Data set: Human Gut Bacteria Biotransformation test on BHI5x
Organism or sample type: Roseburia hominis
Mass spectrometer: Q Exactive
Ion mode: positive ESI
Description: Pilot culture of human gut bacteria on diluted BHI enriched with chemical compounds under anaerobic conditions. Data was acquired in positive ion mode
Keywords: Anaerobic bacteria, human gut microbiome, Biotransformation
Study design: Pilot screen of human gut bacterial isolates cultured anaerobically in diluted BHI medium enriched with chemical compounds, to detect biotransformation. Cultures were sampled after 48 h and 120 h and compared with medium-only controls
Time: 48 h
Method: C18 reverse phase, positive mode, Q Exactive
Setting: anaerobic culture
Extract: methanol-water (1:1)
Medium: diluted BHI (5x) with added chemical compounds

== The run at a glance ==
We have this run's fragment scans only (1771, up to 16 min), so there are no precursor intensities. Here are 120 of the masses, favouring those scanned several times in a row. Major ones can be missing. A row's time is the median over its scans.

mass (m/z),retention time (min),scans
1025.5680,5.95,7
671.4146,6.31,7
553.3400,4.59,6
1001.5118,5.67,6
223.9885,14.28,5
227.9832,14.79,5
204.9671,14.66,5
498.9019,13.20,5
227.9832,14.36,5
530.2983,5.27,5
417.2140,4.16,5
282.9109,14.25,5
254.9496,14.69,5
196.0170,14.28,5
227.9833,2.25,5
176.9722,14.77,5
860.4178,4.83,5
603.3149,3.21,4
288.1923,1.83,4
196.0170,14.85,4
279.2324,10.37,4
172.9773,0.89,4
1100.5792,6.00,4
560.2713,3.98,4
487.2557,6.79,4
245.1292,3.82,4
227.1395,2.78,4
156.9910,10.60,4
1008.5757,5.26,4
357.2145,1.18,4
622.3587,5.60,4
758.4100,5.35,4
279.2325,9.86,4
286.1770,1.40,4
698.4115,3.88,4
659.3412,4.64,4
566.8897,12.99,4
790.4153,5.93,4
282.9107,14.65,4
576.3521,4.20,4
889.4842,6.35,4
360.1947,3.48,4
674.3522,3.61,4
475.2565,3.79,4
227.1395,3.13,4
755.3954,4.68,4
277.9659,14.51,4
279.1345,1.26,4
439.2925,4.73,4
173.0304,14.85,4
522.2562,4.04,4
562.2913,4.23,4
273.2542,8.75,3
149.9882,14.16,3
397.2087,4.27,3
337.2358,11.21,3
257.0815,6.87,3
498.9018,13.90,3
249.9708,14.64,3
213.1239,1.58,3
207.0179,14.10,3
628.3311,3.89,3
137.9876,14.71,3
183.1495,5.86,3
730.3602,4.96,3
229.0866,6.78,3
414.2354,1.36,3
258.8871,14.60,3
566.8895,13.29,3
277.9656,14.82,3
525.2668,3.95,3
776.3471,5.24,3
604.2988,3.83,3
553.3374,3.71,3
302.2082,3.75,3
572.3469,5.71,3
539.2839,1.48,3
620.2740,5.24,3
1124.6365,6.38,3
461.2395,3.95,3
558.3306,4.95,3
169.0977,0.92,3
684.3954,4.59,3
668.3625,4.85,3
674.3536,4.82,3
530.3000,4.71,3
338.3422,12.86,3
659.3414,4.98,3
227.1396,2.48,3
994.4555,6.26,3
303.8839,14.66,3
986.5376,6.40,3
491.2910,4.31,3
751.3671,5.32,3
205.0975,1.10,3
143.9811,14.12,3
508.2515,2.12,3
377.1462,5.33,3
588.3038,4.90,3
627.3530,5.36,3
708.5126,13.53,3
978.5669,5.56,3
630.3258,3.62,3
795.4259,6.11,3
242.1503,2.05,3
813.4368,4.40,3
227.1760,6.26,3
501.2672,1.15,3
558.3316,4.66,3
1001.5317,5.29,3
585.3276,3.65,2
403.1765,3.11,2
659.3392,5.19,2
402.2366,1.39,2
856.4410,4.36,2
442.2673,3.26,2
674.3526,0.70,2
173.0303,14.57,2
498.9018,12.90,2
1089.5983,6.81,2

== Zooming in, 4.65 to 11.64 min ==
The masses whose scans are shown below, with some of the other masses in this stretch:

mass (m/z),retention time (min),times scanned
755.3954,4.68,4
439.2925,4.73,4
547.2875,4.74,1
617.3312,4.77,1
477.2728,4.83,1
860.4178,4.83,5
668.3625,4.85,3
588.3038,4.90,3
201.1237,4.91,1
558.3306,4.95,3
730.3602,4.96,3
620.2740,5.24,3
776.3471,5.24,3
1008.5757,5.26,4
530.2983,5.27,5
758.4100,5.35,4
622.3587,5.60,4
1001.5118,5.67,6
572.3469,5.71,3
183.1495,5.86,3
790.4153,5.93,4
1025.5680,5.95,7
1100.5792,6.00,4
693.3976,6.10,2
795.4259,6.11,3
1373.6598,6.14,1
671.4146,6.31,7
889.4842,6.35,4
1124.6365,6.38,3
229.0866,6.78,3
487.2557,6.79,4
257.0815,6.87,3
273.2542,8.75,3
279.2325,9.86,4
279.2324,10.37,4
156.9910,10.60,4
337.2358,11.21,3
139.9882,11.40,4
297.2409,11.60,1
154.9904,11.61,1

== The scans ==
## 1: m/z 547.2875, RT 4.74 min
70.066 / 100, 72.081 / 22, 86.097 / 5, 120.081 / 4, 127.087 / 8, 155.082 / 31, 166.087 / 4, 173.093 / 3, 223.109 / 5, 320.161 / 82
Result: Ion C26H39N6O7+, likely [M+H]+ of C26H38N6O7; structure open.
Peak formulas, by exact mass:
320.161 C16H22N3O4+
223.109 C11H15N2O3+
155.082 C7H11N2O2+
127.087 C6H11N2O+
86.097 C5H12N+
72.081 C4H10N+
70.066 C4H8N+

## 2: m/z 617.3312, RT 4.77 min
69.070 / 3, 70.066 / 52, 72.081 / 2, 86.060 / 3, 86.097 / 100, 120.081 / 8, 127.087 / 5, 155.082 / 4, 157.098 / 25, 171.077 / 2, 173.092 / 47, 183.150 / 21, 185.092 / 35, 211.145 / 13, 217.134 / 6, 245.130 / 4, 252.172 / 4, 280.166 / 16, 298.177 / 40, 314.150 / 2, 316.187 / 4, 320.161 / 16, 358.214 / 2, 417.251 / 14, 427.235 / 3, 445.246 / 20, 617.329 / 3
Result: Ion C30H45N6O8+, likely [M+H]+ of C30H44N6O8; structure open. Class: Polypeptides.
Peak formulas, by exact mass:
617.329 C30H45N6O8+ (precursor)
445.246 C23H33N4O5+
417.251 C22H33N4O4+
320.161 C16H22N3O4+
298.177 C14H24N3O4+
280.166 C14H22N3O3+
245.130 C14H17N2O2+
217.134 C13H17N2O+
211.145 C11H19N2O2+
185.092 C8H13N2O3+
183.150 C10H19N2O+
173.092 C7H13N2O3+
157.098 C7H13N2O2+
155.082 C7H11N2O2+
127.087 C6H11N2O+
120.081 C8H10N+
86.097 C5H12N+
70.066 C4H8N+
Candidates for C30H44N6O8 [M+H]+, with the chance of each:
CCC(C)C(NC(=O)C1CCCN1C(=O)C(N)CO)C(=O)NC(Cc1ccccc1)C(=O)N1CCCC1C(=O)NCC(=O)O (in silico): 0.22
other: 0.78

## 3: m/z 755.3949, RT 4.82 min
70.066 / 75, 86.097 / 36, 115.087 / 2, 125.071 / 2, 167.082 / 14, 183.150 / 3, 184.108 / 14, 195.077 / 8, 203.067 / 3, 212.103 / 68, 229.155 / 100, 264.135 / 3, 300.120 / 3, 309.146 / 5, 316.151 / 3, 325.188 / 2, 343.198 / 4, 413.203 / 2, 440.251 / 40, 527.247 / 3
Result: Ion C33H55N8O12+, likely [M+H]+ of C33H54N8O12; structure open.
Peak formulas, by exact mass:
229.155 C11H21N2O3+
212.103 C9H14N3O3+
195.077 C9H11N2O3+
184.108 C8H14N3O2+
167.082 C8H11N2O2+
86.097 C5H12N+
70.066 C4H8N+

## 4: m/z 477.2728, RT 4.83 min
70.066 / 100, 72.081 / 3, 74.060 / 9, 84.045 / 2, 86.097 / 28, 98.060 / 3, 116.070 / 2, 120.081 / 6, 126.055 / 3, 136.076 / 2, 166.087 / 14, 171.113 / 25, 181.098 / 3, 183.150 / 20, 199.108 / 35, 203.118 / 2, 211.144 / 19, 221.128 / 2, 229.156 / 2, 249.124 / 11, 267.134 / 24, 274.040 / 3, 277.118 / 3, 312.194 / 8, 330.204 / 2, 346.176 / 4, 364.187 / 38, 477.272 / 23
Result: Ion C24H37N4O6+, likely [M+H]+ of C24H36N4O6; structure open.
Peak formulas, by exact mass:
477.272 C24H37N4O6+ (precursor)
364.187 C18H26N3O5+
267.134 C13H19N2O4+
249.124 C13H17N2O3+
211.144 C11H19N2O2+
199.108 C9H15N2O3+
183.150 C10H19N2O+
171.113 C8H15N2O2+
166.087 C9H12NO2+
120.081 C8H10N+
86.097 C5H12N+
74.060 C3H8NO+
70.066 C4H8N+
Candidates for C24H36N4O6 [M+H]+, with the chance of each:
CCC(C)C(N)C(=O)N1CCCC1C(=O)NC(C(=O)NC(Cc1ccccc1)C(=O)O)C(C)O (in silico): 0.21
other: 0.79

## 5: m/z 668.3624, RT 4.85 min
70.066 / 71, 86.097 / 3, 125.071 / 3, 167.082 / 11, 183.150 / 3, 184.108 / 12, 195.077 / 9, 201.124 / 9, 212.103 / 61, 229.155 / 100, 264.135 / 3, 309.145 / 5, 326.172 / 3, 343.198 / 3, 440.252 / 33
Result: Ion C30H50N7O10+, likely [M+H]+ of C30H49N7O10; structure open.
Peak formulas, by exact mass:
440.252 C20H34N5O6+
309.145 C15H21N2O5+
229.155 C11H21N2O3+
212.103 C9H14N3O3+
201.124 C9H17N2O3+
195.077 C9H11N2O3+
184.108 C8H14N3O2+
167.082 C8H11N2O2+
70.066 C4H8N+

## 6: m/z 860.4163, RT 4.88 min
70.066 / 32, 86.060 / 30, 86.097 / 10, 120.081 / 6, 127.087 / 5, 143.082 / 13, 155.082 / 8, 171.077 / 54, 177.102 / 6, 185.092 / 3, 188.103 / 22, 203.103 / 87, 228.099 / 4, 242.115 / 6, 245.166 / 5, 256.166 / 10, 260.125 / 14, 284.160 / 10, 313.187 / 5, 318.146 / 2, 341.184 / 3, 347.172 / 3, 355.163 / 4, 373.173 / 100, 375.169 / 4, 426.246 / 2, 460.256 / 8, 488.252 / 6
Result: Ion C39H58N9O13+, likely [M+H]+ of C39H57N9O13; structure open. Class: Polypeptides.
Peak formulas, by exact mass:
355.163 C16H19N8O2+
313.187 C13H29O8+
284.160 C13H22N3O4+
260.125 C10H18N3O5+
256.166 C12H22N3O3+
245.166 C15H21N2O+
203.103 C8H15N2O4+
188.103 C7H14N3O3+
177.102 C10H13N2O+
171.077 C7H11N2O3+
155.082 C7H11N2O2+
143.082 C6H11N2O2+
127.087 C6H11N2O+
120.081 C8H10N+
86.097 C5H12N+
86.060 C4H8NO+
70.066 C4H8N+

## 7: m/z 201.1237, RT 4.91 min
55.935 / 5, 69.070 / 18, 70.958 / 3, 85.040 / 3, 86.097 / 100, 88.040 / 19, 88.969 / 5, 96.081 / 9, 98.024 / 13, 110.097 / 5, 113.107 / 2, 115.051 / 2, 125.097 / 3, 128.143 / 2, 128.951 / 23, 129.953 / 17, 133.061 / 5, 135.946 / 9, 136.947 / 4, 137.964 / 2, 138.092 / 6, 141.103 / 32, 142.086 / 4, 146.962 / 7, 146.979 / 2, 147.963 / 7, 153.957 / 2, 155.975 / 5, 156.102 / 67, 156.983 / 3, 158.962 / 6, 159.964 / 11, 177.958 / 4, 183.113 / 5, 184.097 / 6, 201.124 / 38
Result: Best ion formula, uncertain: C9H17N2O3+.
Peak formulas, by exact mass:
201.124 C9H17N2O3+ (precursor)
184.097 C9H14NO3+ (NH3 lost)
183.113 C9H15N2O2+ (H2O lost)
156.102 C8H14NO2+ (CH3NO lost)
142.086 C7H12NO2+ (C2H5NO lost)
141.103 C7H13N2O+ (C2H4O2 lost)
138.092 C8H12NO+ (CH5NO2 lost)
133.061 C4H9N2O3+ (C5H8 lost)
110.097 C7H12N+ (C2H5NO3 lost)
98.024 C4H4NO2+
96.081 C6H10N+
88.040 C3H6NO2+
86.097 C5H12N+
69.070 C5H9+

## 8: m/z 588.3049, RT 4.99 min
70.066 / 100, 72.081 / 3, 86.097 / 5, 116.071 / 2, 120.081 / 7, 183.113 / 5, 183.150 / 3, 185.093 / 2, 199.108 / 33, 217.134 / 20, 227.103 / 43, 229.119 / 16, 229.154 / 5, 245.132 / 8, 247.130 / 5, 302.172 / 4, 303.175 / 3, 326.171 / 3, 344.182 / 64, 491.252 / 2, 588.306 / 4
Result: Ion C29H42N5O8+, likely [M+H]+ of C29H41N5O8; structure open. Class: Polypeptides.
Peak formulas, by exact mass:
588.306 C29H42N5O8+ (precursor)
344.182 C15H26N3O6+
247.130 C10H19N2O5+
229.119 C10H17N2O4+
227.103 C10H15N2O4+
217.134 C13H17N2O+
199.108 C9H15N2O3+
183.113 C9H15N2O2+
120.081 C8H10N+
86.097 C5H12N+
70.066 C4H8N+
Candidates for C29H41N5O8 [M+H]+, with the chance of each:
CC(C)C(NC(=O)C(CCC(=O)O)NC(=O)C1CCCN1C(=O)C(Cc1ccccc1)NC(=O)C1CCCN1)C(=O)O (in silico): 0.17
CC(C)C(NC(=O)C(CCC(=O)O)NC(=O)C1CCCN1C(=O)C1CCCN1C(=O)C(N)Cc1ccccc1)C(=O)O (in silico): 0.05
other: 0.78

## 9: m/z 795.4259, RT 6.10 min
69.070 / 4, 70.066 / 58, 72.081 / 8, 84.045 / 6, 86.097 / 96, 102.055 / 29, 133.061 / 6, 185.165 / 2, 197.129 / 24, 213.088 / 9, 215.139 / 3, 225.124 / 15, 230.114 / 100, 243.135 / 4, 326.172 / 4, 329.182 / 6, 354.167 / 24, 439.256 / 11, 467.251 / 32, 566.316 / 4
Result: Ion C36H59N8O12+, likely [M+H]+ of C36H58N8O12; structure open.
Peak formulas, by exact mass:
566.316 C22H44N7O10+
326.172 C15H24N3O5+
230.114 C9H16N3O4+
225.124 C11H17N2O3+
197.129 C10H17N2O2+
133.061 C4H9N2O3+
102.055 C4H8NO2+
86.097 C5H12N+
84.045 C4H6NO+
72.081 C4H10N+
70.066 C4H8N+

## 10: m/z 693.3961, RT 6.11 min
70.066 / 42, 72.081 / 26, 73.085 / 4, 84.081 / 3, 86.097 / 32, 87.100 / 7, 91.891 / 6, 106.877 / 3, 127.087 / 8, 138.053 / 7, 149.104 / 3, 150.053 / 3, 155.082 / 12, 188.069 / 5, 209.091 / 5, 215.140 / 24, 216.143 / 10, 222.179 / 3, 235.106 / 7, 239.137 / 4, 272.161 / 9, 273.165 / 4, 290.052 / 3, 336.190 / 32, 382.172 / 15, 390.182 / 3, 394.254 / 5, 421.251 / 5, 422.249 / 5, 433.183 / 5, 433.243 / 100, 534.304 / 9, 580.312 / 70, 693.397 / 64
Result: Ion C35H54N6NaO7+, likely [M+Na]+ of C35H54N6O7; structure open. Class: Polypeptides. A better scan would help confirm this.
Peak formulas, by exact mass:
693.397 C35H54N6NaO7+ (precursor)
433.243 C20H34N4NaO5+
433.183 C19H25N6O6+
382.172 C16H24N5O6+
336.190 C15H27N3NaO4+
272.161 C12H22N3O4+
235.106 C10H16N2NaO3+
215.140 C10H19N2O3+
188.069 C9H11NNaO2+
155.082 C7H11N2O2+
138.053 C5H9NNaO2+
127.087 C6H11N2O+
86.097 C5H12N+
72.081 C4H10N+
70.066 C4H8N+
Candidates for C35H54N6O7 [M+Na]+, with the chance of each:
CC(C)CC(NC(=O)C(Cc1ccccc1)NC(=O)C1CCCN1C(=O)C1CCCN1C(=O)C(NC(=O)C(N)C(C)C)C(C)C)C(=O)O: 0.36
CCC(C)C(NC(=O)C(Cc1ccccc1)NC(=O)C1CCCN1C(=O)C1CCCN1C(=O)C(NC(=O)C(N)C(C)C)C(C)C)C(=O)O (in silico): 0.04
other: 0.60

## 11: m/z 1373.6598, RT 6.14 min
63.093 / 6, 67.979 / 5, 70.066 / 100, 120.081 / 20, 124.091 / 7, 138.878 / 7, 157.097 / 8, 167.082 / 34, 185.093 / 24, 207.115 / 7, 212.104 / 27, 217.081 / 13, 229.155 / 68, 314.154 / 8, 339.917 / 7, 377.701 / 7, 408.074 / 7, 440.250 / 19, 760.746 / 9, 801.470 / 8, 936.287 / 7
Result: Small ions: 167.082 C8H11N2O2+, 157.097 C7H13N2O2+, 120.081 C8H10N+, 70.066 C4H8N+. Formula: undetermined. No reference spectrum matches.

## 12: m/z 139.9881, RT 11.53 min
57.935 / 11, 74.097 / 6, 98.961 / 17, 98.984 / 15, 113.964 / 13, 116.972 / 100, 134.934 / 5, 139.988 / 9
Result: Reads as inorganic or metal-containing ion.

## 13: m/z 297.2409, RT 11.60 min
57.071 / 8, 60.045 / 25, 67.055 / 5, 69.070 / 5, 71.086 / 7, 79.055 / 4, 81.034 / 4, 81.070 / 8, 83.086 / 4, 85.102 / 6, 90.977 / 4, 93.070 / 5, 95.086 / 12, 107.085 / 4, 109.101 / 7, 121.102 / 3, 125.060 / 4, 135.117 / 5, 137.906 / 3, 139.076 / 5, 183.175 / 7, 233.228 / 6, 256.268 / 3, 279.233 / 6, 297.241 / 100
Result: Small ions: 135.117 C10H15+, 125.060 C7H9O2+, 121.102 C9H13+, 109.101 C8H13+, 107.085 C8H11+, 95.086 C7H11+, 93.070 C7H9+, 85.102 C6H13+, 83.086 C6H11+, 81.070 C6H9+, 81.034 C5H5O+, 79.055 C6H7+, 71.086 C5H11+, 69.070 C5H9+, 67.055 C5H7+, 60.045 C2H6NO+. Formula: undetermined. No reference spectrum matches.

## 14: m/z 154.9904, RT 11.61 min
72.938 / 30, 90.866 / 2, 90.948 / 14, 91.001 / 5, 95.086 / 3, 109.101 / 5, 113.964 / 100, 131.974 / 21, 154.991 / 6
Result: Reads as inorganic or metal-containing ion.

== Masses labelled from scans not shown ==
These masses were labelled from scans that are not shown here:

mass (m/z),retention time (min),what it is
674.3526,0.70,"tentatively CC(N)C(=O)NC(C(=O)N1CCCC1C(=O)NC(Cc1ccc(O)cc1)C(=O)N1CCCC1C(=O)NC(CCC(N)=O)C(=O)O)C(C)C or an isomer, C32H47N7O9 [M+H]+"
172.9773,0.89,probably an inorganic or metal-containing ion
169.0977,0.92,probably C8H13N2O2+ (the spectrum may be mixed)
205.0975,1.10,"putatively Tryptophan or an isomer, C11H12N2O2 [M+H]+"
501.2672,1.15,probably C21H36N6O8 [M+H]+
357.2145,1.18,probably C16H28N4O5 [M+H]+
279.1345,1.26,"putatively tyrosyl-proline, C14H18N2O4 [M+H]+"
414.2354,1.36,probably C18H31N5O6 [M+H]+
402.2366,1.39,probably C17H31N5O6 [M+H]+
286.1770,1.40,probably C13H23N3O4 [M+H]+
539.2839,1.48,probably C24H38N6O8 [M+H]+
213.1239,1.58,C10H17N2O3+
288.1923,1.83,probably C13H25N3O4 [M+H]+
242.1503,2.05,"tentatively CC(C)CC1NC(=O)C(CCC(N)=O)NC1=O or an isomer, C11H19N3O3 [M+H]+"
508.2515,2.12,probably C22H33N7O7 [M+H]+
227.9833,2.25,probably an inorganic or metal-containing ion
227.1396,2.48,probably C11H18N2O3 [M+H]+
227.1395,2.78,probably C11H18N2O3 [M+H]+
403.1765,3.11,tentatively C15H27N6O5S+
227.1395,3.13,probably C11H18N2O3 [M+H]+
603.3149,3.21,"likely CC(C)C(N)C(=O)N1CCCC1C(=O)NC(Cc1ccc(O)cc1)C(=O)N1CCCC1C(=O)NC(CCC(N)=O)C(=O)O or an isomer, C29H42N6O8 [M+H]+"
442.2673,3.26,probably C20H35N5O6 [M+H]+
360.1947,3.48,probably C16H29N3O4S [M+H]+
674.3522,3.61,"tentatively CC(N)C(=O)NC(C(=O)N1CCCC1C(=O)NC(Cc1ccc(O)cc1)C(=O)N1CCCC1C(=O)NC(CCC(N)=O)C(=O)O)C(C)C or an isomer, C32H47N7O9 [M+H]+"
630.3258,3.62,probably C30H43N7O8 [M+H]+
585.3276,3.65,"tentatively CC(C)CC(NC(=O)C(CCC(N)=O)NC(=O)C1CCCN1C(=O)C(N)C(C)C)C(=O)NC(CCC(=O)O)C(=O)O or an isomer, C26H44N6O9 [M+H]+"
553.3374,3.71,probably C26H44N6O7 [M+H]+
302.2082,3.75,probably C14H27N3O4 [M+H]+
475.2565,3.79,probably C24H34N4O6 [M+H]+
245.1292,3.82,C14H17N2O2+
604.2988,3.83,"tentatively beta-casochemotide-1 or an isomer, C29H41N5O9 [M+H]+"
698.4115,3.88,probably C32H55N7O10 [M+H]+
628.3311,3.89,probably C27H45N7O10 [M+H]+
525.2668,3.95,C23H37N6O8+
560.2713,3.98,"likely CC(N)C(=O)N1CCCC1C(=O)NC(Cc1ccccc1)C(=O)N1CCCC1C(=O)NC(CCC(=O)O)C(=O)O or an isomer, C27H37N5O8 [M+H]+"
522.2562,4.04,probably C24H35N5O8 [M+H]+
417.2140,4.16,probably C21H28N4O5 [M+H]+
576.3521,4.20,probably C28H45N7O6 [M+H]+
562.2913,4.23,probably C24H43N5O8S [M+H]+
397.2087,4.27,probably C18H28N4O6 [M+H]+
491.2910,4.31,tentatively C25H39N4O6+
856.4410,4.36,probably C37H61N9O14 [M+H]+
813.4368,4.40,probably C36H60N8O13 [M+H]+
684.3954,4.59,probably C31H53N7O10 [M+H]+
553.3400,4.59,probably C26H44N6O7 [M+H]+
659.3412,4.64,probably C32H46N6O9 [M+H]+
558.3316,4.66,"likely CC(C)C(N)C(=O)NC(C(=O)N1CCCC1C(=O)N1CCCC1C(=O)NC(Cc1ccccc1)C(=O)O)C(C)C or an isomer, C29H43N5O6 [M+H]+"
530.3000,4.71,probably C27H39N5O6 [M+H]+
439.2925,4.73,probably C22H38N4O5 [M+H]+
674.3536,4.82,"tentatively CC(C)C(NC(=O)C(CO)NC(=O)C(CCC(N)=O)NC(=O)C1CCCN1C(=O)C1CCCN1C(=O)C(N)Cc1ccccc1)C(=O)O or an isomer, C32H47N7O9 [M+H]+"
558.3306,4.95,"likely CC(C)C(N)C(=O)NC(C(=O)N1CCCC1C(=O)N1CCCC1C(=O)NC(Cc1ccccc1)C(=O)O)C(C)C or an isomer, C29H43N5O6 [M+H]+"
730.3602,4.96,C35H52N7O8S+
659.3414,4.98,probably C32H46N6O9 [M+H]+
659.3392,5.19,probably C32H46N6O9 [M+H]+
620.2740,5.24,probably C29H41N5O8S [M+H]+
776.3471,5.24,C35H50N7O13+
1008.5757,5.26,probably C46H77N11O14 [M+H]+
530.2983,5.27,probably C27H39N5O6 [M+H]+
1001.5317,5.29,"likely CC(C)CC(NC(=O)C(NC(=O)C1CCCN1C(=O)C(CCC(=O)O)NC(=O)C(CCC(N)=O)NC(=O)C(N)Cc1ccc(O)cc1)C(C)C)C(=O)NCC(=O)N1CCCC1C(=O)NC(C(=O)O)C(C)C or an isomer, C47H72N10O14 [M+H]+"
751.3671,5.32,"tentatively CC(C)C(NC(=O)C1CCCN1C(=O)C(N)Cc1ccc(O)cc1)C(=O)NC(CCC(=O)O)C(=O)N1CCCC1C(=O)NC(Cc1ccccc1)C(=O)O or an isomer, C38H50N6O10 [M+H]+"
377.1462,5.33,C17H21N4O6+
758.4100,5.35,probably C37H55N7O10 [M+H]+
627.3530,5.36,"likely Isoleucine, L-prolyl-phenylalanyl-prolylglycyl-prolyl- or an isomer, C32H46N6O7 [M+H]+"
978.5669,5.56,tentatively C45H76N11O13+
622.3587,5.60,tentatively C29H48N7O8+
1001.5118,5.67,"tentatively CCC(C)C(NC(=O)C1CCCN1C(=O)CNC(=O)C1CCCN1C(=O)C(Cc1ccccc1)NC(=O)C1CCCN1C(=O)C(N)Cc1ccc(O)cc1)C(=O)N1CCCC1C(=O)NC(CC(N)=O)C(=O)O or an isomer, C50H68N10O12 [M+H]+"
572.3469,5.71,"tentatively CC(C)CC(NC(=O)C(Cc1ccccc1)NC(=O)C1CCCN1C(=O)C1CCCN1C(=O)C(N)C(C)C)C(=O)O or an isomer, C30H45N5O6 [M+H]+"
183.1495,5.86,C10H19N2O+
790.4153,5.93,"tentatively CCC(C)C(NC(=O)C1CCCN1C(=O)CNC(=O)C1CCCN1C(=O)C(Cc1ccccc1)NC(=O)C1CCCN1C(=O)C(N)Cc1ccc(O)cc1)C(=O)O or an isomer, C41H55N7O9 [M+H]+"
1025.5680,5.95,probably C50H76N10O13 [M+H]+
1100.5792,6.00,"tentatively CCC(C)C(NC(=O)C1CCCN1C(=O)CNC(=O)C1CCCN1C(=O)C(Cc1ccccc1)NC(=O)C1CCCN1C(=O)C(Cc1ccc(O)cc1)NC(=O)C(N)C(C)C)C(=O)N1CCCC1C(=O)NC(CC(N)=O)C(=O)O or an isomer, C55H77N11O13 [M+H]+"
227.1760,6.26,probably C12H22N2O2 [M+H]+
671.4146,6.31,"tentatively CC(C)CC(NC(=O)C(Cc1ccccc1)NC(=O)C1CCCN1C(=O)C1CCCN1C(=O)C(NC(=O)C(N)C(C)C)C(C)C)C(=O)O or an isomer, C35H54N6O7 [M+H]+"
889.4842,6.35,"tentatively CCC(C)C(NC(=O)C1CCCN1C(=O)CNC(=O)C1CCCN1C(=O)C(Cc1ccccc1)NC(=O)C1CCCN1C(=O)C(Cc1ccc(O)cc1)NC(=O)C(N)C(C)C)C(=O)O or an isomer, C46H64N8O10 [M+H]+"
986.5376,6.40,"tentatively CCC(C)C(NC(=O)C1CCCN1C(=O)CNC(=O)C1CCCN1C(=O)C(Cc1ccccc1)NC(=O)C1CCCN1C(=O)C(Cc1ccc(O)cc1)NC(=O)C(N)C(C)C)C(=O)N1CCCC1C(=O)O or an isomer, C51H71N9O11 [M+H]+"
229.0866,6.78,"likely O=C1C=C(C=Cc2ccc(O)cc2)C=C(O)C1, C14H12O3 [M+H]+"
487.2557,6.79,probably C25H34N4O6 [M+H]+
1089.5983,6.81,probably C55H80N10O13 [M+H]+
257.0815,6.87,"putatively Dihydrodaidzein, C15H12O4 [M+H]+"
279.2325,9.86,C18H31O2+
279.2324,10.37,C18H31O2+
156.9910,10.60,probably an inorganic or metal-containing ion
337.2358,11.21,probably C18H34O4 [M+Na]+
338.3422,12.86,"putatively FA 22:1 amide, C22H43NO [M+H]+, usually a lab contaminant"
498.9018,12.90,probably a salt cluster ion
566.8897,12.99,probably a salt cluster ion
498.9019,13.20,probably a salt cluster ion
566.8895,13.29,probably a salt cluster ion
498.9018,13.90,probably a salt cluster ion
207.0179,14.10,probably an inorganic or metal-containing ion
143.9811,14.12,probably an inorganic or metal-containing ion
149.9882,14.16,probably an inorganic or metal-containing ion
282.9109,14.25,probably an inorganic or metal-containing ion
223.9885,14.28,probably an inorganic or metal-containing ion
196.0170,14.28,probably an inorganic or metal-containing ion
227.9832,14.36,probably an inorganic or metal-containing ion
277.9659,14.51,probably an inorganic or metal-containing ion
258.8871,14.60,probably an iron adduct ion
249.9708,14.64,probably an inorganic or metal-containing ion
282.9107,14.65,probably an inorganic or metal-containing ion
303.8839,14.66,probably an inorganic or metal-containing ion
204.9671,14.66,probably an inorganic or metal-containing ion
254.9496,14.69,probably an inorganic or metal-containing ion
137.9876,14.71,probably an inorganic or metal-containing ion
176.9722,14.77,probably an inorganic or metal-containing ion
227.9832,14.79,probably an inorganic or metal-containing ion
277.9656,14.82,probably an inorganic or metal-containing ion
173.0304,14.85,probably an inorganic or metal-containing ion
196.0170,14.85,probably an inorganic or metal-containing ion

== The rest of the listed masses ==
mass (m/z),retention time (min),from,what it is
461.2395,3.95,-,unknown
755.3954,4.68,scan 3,probably C33H54N8O12 [M+H]+
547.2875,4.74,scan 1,probably C26H38N6O7 [M+H]+
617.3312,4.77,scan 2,probably C30H44N6O8 [M+H]+
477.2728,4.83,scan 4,probably C24H36N4O6 [M+H]+
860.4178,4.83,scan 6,probably C39H57N9O13 [M+H]+
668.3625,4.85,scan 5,probably C30H49N7O10 [M+H]+
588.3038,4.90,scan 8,probably C29H41N5O8 [M+H]+
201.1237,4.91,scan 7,tentatively C9H17N2O3+
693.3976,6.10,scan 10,probably C35H54N6O7 [M+Na]+
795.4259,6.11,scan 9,probably C36H58N8O12 [M+H]+
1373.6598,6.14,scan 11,unknown
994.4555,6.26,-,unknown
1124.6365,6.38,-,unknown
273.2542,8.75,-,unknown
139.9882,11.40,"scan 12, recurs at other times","probably an inorganic or metal-containing ion (perhaps background, or a peak's tail)"
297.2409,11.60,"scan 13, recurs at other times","unknown (perhaps background, or a peak's tail)"
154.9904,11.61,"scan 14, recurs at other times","probably an inorganic or metal-containing ion (perhaps background, or a peak's tail)"
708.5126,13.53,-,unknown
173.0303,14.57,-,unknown